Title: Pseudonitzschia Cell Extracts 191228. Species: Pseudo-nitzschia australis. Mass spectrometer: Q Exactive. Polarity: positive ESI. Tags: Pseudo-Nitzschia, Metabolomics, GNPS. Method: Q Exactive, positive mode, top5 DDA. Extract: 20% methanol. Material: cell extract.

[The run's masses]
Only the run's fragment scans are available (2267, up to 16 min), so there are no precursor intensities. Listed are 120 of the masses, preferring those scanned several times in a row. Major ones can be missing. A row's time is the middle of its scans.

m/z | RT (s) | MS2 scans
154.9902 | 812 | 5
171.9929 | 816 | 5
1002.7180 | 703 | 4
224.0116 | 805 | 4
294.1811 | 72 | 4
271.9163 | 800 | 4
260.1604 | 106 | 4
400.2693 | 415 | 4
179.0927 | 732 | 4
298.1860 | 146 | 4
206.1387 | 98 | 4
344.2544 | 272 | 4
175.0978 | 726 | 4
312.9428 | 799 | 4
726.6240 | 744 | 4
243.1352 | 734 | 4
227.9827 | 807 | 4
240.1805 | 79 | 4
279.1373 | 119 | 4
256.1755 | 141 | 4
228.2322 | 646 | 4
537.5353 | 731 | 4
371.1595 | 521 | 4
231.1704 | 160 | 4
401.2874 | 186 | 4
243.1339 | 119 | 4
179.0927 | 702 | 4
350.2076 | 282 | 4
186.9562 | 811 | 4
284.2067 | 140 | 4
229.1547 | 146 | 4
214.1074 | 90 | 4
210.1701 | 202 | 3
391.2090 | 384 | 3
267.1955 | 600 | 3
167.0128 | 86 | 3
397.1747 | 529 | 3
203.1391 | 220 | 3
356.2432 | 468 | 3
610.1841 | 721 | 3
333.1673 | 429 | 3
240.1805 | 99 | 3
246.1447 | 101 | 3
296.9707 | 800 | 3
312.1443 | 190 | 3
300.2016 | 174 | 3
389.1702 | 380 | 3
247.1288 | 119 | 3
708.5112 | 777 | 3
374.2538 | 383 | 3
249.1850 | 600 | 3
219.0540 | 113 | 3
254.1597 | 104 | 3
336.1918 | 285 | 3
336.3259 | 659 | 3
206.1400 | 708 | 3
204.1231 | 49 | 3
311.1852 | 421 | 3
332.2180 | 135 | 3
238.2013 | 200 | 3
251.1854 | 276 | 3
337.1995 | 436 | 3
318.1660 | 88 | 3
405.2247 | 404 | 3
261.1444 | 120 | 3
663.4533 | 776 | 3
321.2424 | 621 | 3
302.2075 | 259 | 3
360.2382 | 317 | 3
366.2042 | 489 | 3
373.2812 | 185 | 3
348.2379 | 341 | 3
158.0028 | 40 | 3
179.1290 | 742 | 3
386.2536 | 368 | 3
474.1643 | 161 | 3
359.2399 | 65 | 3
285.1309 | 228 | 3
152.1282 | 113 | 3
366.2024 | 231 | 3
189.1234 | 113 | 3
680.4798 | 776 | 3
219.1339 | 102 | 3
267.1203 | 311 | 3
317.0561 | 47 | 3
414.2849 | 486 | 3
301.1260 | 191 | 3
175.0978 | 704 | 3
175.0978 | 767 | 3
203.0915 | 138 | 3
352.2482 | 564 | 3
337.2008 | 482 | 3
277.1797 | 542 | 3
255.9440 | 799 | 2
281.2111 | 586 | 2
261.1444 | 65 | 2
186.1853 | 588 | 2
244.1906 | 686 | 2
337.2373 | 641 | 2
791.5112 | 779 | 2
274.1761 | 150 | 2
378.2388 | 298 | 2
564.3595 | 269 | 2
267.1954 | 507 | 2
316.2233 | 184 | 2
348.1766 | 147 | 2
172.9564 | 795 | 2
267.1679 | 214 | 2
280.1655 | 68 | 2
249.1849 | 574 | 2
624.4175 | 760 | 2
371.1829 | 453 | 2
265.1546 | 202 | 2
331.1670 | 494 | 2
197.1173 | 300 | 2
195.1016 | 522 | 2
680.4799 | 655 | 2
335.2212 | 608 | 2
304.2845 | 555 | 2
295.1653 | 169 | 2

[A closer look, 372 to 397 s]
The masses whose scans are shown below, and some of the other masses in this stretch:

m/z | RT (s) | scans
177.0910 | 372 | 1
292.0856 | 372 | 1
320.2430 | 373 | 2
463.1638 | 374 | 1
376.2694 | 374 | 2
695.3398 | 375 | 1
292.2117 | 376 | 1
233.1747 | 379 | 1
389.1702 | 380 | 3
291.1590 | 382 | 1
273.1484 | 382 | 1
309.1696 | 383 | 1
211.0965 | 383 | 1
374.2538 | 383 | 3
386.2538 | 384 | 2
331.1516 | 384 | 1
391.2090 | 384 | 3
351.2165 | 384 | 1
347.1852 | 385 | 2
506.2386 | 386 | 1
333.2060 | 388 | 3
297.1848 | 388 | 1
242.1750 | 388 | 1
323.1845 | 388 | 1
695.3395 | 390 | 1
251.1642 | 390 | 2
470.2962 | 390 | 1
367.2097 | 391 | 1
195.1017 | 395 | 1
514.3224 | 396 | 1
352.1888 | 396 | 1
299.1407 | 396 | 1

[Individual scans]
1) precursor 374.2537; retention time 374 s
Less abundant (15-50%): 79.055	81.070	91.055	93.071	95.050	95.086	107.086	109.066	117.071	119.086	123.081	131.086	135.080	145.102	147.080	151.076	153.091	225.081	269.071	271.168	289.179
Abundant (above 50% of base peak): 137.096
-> Ion C19H36NO6+, likely [M+NH4]+ of C19H32O6; structure open. Estimated probability 0.97.
Assigned peaks:
  153.091 C9H13O2+
  151.076 C9H11O2+
  147.080 C10H11O+
  145.102 C11H13+
  137.096 C9H13O+
  135.080 C9H11O+
  131.086 C10H11+
  123.081 C8H11O+
  119.086 C9H11+
  117.071 C9H9+
  109.066 C7H9O+
  107.086 C8H11+
  95.086 C7H11+
  95.050 C6H7O+
  93.071 C7H9+
  91.055 C7H7+
  81.070 C6H9+
  79.055 C6H7+

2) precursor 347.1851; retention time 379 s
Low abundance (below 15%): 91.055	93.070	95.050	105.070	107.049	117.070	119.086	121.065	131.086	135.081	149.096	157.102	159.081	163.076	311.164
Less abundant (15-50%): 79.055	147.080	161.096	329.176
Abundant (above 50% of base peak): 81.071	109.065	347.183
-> Losses from the precursor: H2O to 329.176. Fragments with one fitting formula: 157.102 C12H13+, 149.096 C10H13O+, 147.080 C10H11O+, 135.081 C9H11O+, 131.086 C10H11+, 121.065 C8H9O+, 119.086 C9H11+, 117.070 C9H9+, 109.065 C7H9O+, 107.049 C7H7O+, 105.070 C8H9+, 95.050 C6H7O+, 93.070 C7H9+, 79.055 C6H7+. No formula scored well. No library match.

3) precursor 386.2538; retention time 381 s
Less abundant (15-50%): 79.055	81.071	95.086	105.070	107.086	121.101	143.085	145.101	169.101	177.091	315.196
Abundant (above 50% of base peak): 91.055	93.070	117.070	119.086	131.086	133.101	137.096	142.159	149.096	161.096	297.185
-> Composition C20H36NO6+; not identified further. Estimated probability 1.00.
Assigned peaks:
  315.196 C20H27O3+
  297.185 C20H25O2+
  177.091 C11H13O2+
  169.101 C13H13+
  161.096 C11H13O+
  149.096 C10H13O+
  145.101 C11H13+
  143.085 C11H11+
  137.096 C9H13O+
  133.101 C10H13+
  131.086 C10H11+
  121.101 C9H13+
  119.086 C9H11+
  117.070 C9H9+
  107.086 C8H11+
  105.070 C8H9+
  95.086 C7H11+
  93.070 C7H9+
  91.055 C7H7+
  81.071 C6H9+
  79.055 C6H7+

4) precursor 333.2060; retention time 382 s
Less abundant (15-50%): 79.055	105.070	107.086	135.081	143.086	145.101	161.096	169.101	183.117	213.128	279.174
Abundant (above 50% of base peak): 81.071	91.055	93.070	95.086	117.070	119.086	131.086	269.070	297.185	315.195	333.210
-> Tentative: 5-[2-(furan-3-yl)ethyl]-8a-(hydroxymethyl)-5,6-dimethyl-3,4,4a,6,7,8-hexahydronaphthalene-1-carboxylic acid (C20H28O4, [M+H]+), C1CC(C)C(C)(CCc2ccoc2)C2CCC=C(C(=O)O)C12CO, or a close isomer. Alternative with the same formula: 5-[2-(furan-3-yl)ethyl]-8-hydroxy-5,6,8a-trimethyl-3,4,4a,6,7,8-hexahydronaphthalene-1-carboxylic acid (CC1CC(O)C2(C)C(C(=O)O)=CCCC2C1(C)CCc1ccoc1). Class: Lipids and lipid-like molecules / Prenol lipids.
Assigned peaks:
  333.210 C20H29O4+ (precursor)
  315.195 C20H27O3+ (H2O lost)
  297.185 C20H25O2+ (2 H2O lost)
  279.174 C20H23O+ (3 H2O lost)
  169.101 C13H13+
  161.096 C11H13O+
  145.101 C11H13+
  143.086 C11H11+
  135.081 C9H11O+
  131.086 C10H11+
  119.086 C9H11+
  117.070 C9H9+
  107.086 C8H11+
  105.070 C8H9+
  95.086 C7H11+
  93.070 C7H9+
  91.055 C7H7+
  81.071 C6H9+
  79.055 C6H7+

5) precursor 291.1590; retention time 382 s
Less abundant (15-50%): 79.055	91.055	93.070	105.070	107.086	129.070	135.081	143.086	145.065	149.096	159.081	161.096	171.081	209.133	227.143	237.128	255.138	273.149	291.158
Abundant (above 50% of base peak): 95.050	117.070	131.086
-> Composition C17H23O4+; not identified further. Estimated probability 0.99.
Assigned peaks:
  291.158 C17H23O4+ (precursor)
  273.149 C17H21O3+ (H2O lost)
  255.138 C17H19O2+ (2 H2O lost)
  237.128 C17H17O+ (3 H2O lost)
  227.143 C16H19O+ (CH2O2 + H2O lost)
  209.133 C16H17+
  171.081 C12H11O+
  161.096 C11H13O+
  159.081 C11H11O+
  149.096 C10H13O+
  145.065 C10H9O+
  143.086 C11H11+
  135.081 C9H11O+
  131.086 C10H11+
  129.070 C10H9+
  117.070 C9H9+
  107.086 C8H11+
  105.070 C8H9+
  95.050 C6H7O+
  93.070 C7H9+
  91.055 C7H7+
  79.055 C6H7+

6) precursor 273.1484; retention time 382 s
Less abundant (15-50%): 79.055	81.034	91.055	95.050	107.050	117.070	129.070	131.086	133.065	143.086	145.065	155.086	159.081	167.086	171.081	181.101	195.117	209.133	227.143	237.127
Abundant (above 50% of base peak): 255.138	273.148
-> Composition C17H21O3+; not identified further. Estimated probability 1.00.
Assigned peaks:
  273.148 C17H21O3+ (precursor)
  255.138 C17H19O2+ (H2O lost)
  237.127 C17H17O+ (2 H2O lost)
  227.143 C16H19O+ (CH2O2 lost)
  209.133 C16H17+ (CH2O2 + H2O lost)
  195.117 C15H15+ (C2H6O3 lost)
  181.101 C14H13+ (C3H8O3 lost)
  171.081 C12H11O+
  167.086 C13H11+
  159.081 C11H11O+
  155.086 C12H11+
  145.065 C10H9O+
  143.086 C11H11+
  133.065 C9H9O+
  131.086 C10H11+
  129.070 C10H9+
  117.070 C9H9+
  107.050 C7H7O+
  95.050 C6H7O+
  91.055 C7H7+
  81.034 C5H5O+
  79.055 C6H7+

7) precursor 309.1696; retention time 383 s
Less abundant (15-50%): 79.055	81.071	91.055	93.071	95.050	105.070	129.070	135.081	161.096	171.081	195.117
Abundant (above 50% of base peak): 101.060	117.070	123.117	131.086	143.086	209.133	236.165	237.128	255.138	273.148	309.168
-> Composition C17H25O5+; not identified further. Estimated probability 0.97.
Assigned peaks:
  309.168 C17H25O5+ (precursor)
  273.148 C17H21O3+ (2 H2O lost)
  255.138 C17H19O2+ (3 H2O lost)
  237.128 C17H17O+
  209.133 C16H17+
  195.117 C15H15+
  161.096 C11H13O+
  143.086 C11H11+
  135.081 C9H11O+
  131.086 C10H11+
  129.070 C10H9+
  123.117 C9H15+
  117.070 C9H9+
  105.070 C8H9+
  101.060 C5H9O2+
  95.050 C6H7O+
  93.071 C7H9+
  91.055 C7H7+
  81.071 C6H9+
  79.055 C6H7+

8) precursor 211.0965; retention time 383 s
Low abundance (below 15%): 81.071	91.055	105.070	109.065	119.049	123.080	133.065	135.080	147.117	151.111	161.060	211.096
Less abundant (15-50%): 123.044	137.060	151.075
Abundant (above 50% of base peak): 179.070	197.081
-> Composition C11H15O4+; not identified further. Estimated probability 1.00.
Assigned peaks:
  211.096 C11H15O4+ (precursor)
  197.081 C10H13O4+ (CH2 lost)
  179.070 C10H11O3+ (CH4O lost)
  161.060 C10H9O2+
  151.075 C9H11O2+ (C2H4O2 lost)
  137.060 C8H9O2+ (C3H6O2 lost)
  133.065 C9H9O+ (C2H6O3 lost)
  123.044 C7H7O2+ (C4H8O2 lost)
  119.049 C8H7O+ (C3H8O3 lost)
  109.065 C7H9O+

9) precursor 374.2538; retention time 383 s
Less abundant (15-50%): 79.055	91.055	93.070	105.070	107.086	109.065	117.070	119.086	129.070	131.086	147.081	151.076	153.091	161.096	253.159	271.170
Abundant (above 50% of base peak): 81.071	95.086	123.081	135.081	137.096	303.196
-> Ion C19H36NO6+, likely [M+NH4]+ of C19H32O6; structure open. Estimated probability 0.99.
Assigned peaks:
  303.196 C19H27O3+
  271.170 C18H23O2+
  161.096 C11H13O+
  153.091 C9H13O2+
  151.076 C9H11O2+
  147.081 C10H11O+
  137.096 C9H13O+
  135.081 C9H11O+
  131.086 C10H11+
  129.070 C10H9+
  123.081 C8H11O+
  119.086 C9H11+
  117.070 C9H9+
  109.065 C7H9O+
  107.086 C8H11+
  105.070 C8H9+
  95.086 C7H11+
  93.070 C7H9+
  91.055 C7H7+
  81.071 C6H9+
  79.055 C6H7+

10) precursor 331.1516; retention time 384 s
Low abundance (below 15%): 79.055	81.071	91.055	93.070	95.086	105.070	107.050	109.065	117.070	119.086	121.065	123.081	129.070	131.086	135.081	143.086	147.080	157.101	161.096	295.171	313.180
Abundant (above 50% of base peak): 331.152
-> Ion formula probably C17H24NaO5+. Estimated probability 0.81.
Assigned peaks:
  331.152 C17H24NaO5+ (precursor)
  161.096 C11H13O+
  157.101 C12H13+
  147.080 C10H11O+
  143.086 C11H11+
  135.081 C9H11O+
  131.086 C10H11+
  129.070 C10H9+
  123.081 C8H11O+
  121.065 C8H9O+
  119.086 C9H11+
  117.070 C9H9+
  109.065 C7H9O+
  107.050 C7H7O+
  105.070 C8H9+
  95.086 C7H11+
  93.070 C7H9+
  91.055 C7H7+
  81.071 C6H9+
  79.055 C6H7+

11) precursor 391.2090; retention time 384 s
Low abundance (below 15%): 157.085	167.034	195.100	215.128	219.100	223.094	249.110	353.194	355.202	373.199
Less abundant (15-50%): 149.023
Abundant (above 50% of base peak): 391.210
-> Ion formula probably C20H32NaO6+. Estimated probability 0.67.
Assigned peaks:
  391.210 C20H32NaO6+ (precursor)
  373.199 C20H30NaO5+ (H2O lost)
  353.194 C17H30NaO6+ (C3H2 lost)
  249.110 C12H18NaO4+
  219.100 C11H16NaO3+
  167.034 C8H7O4+
  149.023 C8H5O3+

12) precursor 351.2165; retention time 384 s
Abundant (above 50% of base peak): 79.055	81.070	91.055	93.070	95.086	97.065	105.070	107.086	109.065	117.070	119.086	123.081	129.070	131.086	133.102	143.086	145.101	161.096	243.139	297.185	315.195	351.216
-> Composition C20H31O5+; not identified further. Estimated probability 1.00.
Assigned peaks:
  351.216 C20H31O5+ (precursor)
  315.195 C20H27O3+ (2 H2O lost)
  297.185 C20H25O2+ (3 H2O lost)
  161.096 C11H13O+
  145.101 C11H13+
  143.086 C11H11+
  133.102 C10H13+
  131.086 C10H11+
  129.070 C10H9+
  123.081 C8H11O+
  119.086 C9H11+
  117.070 C9H9+
  109.065 C7H9O+
  107.086 C8H11+
  105.070 C8H9+
  97.065 C6H9O+
  95.086 C7H11+
  93.070 C7H9+
  91.055 C7H7+
  81.070 C6H9+
  79.055 C6H7+

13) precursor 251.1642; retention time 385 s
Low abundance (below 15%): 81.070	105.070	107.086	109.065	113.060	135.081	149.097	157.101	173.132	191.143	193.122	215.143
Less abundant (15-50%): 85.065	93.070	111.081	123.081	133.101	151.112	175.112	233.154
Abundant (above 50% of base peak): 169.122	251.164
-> Composition C15H23O3+; not identified further. Estimated probability 1.00.
Assigned peaks:
  251.164 C15H23O3+ (precursor)
  233.154 C15H21O2+ (H2O lost)
  215.143 C15H19O+ (2 H2O lost)
  193.122 C12H17O2+ (C3H6O lost)
  191.143 C13H19O+ (C2H4O2 lost)
  175.112 C12H15O+ (C3H8O2 lost)
  173.132 C13H17+ (C2H6O3 lost)
  169.122 C10H17O2+ (C5H6O lost)
  157.101 C12H13+
  151.112 C10H15O+
  149.097 C10H13O+
  135.081 C9H11O+
  133.101 C10H13+
  123.081 C8H11O+
  113.060 C6H9O2+
  111.081 C7H11O+
  109.065 C7H9O+
  107.086 C8H11+
  105.070 C8H9+
  93.070 C7H9+
  85.065 C5H9O+
  81.070 C6H9+

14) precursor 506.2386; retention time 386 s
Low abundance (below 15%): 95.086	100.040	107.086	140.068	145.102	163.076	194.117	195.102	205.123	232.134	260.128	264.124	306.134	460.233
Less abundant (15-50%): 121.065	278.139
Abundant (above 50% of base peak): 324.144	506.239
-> Ion formula probably C26H36NO9+. Estimated probability 0.87.
Assigned peaks:
  506.239 C26H36NO9+ (precursor)
  460.233 C25H34NO7+ (CH2O2 lost)
  324.144 C16H22NO6+
  306.134 C16H20NO5+
  278.139 C15H20NO4+
  264.124 C14H18NO4+
  260.128 C15H18NO3+
  232.134 C14H18NO2+
  195.102 C11H15O3+
  194.117 C11H16NO2+
  163.076 C10H11O2+
  121.065 C8H9O+

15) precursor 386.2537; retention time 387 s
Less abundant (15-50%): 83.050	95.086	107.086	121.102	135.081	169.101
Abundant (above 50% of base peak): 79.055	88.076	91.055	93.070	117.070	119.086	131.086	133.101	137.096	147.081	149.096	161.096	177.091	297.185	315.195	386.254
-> Composition C20H36NO6+; not identified further. Estimated probability 1.00.
Assigned peaks:
  386.254 C20H36NO6+ (precursor)
  315.195 C20H27O3+
  297.185 C20H25O2+
  177.091 C11H13O2+
  169.101 C13H13+
  161.096 C11H13O+
  149.096 C10H13O+
  147.081 C10H11O+
  137.096 C9H13O+
  135.081 C9H11O+
  133.101 C10H13+
  131.086 C10H11+
  121.102 C9H13+
  119.086 C9H11+
  117.070 C9H9+
  107.086 C8H11+
  95.086 C7H11+
  93.070 C7H9+
  91.055 C7H7+
  83.050 C5H7O+
  79.055 C6H7+

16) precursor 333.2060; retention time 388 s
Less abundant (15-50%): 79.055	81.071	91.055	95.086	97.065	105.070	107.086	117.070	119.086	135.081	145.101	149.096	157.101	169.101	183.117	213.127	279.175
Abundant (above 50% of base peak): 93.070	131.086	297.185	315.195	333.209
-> Level 3: C20H28O4 | [M+H]+ | 5-[2-(furan-3-yl)ethyl]-8a-(hydroxymethyl)-5,6-dimethyl-3,4,4a,6,7,8-hexahydronaphthalene-1-carboxylic acid or isomer | CC1CCC2(CO)C(C(=O)O)=CCCC2C1(C)CCc1ccoc1 Alternative with the same formula: 5-[2-(furan-3-yl)ethyl]-8-hydroxy-5,6,8a-trimethyl-3,4,4a,6,7,8-hexahydronaphthalene-1-carboxylic acid (CC1CC(O)C2(C)C(C(=O)O)=CCCC2C1(C)CCc1ccoc1). Belongs to Lipids and lipid-like molecules / Prenol lipids.
Assigned peaks:
  333.209 C20H29O4+ (precursor)
  315.195 C20H27O3+ (H2O lost)
  297.185 C20H25O2+ (2 H2O lost)
  279.175 C20H23O+ (3 H2O lost)
  169.101 C13H13+
  157.101 C12H13+
  149.096 C10H13O+
  145.101 C11H13+
  135.081 C9H11O+
  131.086 C10H11+
  119.086 C9H11+
  117.070 C9H9+
  107.086 C8H11+
  105.070 C8H9+
  95.086 C7H11+
  93.070 C7H9+
  91.055 C7H7+
  81.071 C6H9+
  79.055 C6H7+

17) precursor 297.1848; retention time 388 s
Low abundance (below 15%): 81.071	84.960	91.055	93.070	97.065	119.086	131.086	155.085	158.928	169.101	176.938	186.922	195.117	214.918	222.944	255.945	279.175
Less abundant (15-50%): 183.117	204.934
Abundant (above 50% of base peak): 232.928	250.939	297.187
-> Ion formula probably C20H25O2+. Some main peaks are unassigned, so the spectrum may be mixed.

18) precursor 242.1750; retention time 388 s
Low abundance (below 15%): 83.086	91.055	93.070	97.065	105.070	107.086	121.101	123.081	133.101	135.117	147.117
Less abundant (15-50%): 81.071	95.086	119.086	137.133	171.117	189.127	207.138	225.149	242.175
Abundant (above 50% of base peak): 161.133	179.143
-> Composition C13H24NO3+; not identified further. Estimated probability 0.99.
Assigned peaks:
  242.175 C13H24NO3+ (precursor)
  225.149 C13H21O3+ (NH3 lost)
  207.138 C13H19O2+ (H2O + NH3 lost)
  189.127 C13H17O+ (2 H2O + NH3 lost)
  179.143 C12H19O+ (CH5NO2 lost)
  171.117 C13H15+
  161.133 C12H17+
  147.117 C11H15+
  137.133 C10H17+
  135.117 C10H15+
  133.101 C10H13+
  123.081 C8H11O+
  121.101 C9H13+
  119.086 C9H11+
  107.086 C8H11+
  105.070 C8H9+
  97.065 C6H9O+
  95.086 C7H11+
  93.070 C7H9+
  91.055 C7H7+
  83.086 C6H11+
  81.071 C6H9+

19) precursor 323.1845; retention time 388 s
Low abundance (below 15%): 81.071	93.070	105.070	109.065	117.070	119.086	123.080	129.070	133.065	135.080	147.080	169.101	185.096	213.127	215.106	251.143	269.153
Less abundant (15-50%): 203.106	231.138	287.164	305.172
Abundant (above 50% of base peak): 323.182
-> Losses from the precursor: 2 H2O to 287.164, 3 H2O to 269.153. Fragments with one fitting formula: 169.101 C13H13+, 129.070 C10H9+, 123.080 C8H11O+, 119.086 C9H11+, 117.070 C9H9+, 109.065 C7H9O+, 105.070 C8H9+, 93.070 C7H9+. No formula scored well. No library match.

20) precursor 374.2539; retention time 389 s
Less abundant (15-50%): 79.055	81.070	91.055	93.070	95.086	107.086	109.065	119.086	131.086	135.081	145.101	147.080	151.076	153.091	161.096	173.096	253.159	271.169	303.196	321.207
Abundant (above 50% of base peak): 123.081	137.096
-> Ion C19H36NO6+, likely [M+NH4]+ of C19H32O6; structure open. Estimated probability 0.98.
Assigned peaks:
  321.207 C19H29O4+ (2 H2O + NH3 lost)
  303.196 C19H27O3+
  271.169 C18H23O2+
  173.096 C12H13O+
  161.096 C11H13O+
  153.091 C9H13O2+
  151.076 C9H11O2+
  147.080 C10H11O+
  145.101 C11H13+
  137.096 C9H13O+
  135.081 C9H11O+
  131.086 C10H11+
  123.081 C8H11O+
  119.086 C9H11+
  109.065 C7H9O+
  107.086 C8H11+
  95.086 C7H11+
  93.070 C7H9+
  91.055 C7H7+
  81.070 C6H9+
  79.055 C6H7+

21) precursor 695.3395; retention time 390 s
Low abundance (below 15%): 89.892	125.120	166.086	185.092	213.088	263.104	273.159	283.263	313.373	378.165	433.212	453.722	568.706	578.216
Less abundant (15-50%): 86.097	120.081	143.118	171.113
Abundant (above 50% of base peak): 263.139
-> Fragments with one fitting formula: 171.113 C8H15N2O2+, 143.118 C7H15N2O+, 120.081 C8H10N+, 86.097 C5H12N+. Often a marker: 120.081 (phenylalanine immonium), 86.097 (leucine or isoleucine immonium); isomers are possible. No formula scored well. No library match.

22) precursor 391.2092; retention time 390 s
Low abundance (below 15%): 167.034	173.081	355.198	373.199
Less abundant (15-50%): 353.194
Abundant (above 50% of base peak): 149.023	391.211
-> Ion formula probably C20H32NaO6+. Estimated probability 0.67.
Assigned peaks:
  391.211 C20H32NaO6+ (precursor)
  373.199 C20H30NaO5+ (H2O lost)
  353.194 C17H30NaO6+ (C3H2 lost)
  173.081 C8H13O4+
  167.034 C8H7O4+
  149.023 C8H5O3+

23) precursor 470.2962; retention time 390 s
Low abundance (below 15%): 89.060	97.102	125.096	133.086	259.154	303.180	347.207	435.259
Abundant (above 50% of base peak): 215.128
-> Ion C21H44NO10+, likely [M+NH4]+ of C21H40O10; structure open. Estimated probability 0.98.
Assigned peaks:
  435.259 C21H39O9+ (H2O + NH3 lost)
  215.128 C11H19O4+
  125.096 C8H13O+
  89.060 C4H9O2+
Structure candidates for C21H40O10 [M+NH4]+, most likely first:
  O=C(O)CCCCCCCC(=O)OCCOCCOCCOCCOCCOCCO (in silico): 0.21
  other: 0.79

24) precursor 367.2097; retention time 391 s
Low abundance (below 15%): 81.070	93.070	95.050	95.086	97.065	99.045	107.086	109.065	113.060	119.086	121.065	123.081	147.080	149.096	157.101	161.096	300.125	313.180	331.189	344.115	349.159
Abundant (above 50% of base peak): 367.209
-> Losses from the precursor: 2 H2O to 331.189, 3 H2O to 313.180. Fragments with one fitting formula: 157.101 C12H13+, 149.096 C10H13O+, 147.080 C10H11O+, 123.081 C8H11O+, 121.065 C8H9O+, 119.086 C9H11+, 113.060 C6H9O2+, 109.065 C7H9O+, 107.086 C8H11+, 99.045 C5H7O2+, 97.065 C6H9O+, 95.086 C7H11+, 95.050 C6H7O+, 93.070 C7H9+, 81.070 C6H9+. No formula scored well. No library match.

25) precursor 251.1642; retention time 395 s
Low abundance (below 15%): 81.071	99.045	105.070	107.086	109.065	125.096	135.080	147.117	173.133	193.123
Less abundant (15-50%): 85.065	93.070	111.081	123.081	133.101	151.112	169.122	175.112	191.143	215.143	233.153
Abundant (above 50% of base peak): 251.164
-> Composition C15H23O3+; not identified further. Estimated probability 1.00.
Assigned peaks:
  251.164 C15H23O3+ (precursor)
  233.153 C15H21O2+ (H2O lost)
  215.143 C15H19O+ (2 H2O lost)
  193.123 C12H17O2+ (C3H6O lost)
  191.143 C13H19O+ (C2H4O2 lost)
  175.112 C12H15O+ (C3H8O2 lost)
  173.133 C13H17+ (C2H6O3 lost)
  169.122 C10H17O2+ (C5H6O lost)
  151.112 C10H15O+
  147.117 C11H15+
  135.080 C9H11O+
  133.101 C10H13+
  125.096 C8H13O+
  123.081 C8H11O+
  111.081 C7H11O+
  109.065 C7H9O+
  107.086 C8H11+
  105.070 C8H9+
  99.045 C5H7O2+
  93.070 C7H9+
  85.065 C5H9O+
  81.071 C6H9+

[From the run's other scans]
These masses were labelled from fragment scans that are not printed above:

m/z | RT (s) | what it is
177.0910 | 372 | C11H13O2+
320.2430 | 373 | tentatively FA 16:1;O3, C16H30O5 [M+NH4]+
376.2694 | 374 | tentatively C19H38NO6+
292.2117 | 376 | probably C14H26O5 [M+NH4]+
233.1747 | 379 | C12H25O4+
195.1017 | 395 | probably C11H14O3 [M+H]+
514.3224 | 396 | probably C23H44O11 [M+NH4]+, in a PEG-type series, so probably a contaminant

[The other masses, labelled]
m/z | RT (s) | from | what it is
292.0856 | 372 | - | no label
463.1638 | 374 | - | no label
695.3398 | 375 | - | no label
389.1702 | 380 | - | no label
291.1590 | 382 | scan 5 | C17H23O4+
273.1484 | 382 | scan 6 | C17H21O3+
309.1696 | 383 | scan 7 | C17H25O5+
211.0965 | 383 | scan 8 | C11H15O4+
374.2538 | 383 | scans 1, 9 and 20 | probably C19H32O6 [M+NH4]+
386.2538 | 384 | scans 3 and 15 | C20H36NO6+
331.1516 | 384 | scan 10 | tentatively C17H24NaO5+
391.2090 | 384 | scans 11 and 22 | tentatively C20H32NaO6+
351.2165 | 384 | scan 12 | C20H31O5+
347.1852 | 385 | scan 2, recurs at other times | no label (perhaps background, or a peak's tail)
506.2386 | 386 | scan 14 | tentatively C26H36NO9+
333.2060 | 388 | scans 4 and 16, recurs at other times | tentatively 5-[2-(furan-3-yl)ethyl]-8a-(hydroxymethyl)-5,6-dimethyl-3,4,4a,6,7,8-hexahydronaphthalene-1-carboxylic acid or an isomer, C20H28O4 [M+H]+ (perhaps background, or a peak's tail)
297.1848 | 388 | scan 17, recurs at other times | tentatively C20H25O2+ (the spectrum may be mixed) (perhaps background, or a peak's tail)
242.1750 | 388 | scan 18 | C13H24NO3+
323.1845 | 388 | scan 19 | no label
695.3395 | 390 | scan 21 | no label
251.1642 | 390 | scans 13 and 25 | C15H23O3+
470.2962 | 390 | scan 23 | probably C21H40O10 [M+NH4]+, in a PEG-type series, so probably a contaminant
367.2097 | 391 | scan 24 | no label
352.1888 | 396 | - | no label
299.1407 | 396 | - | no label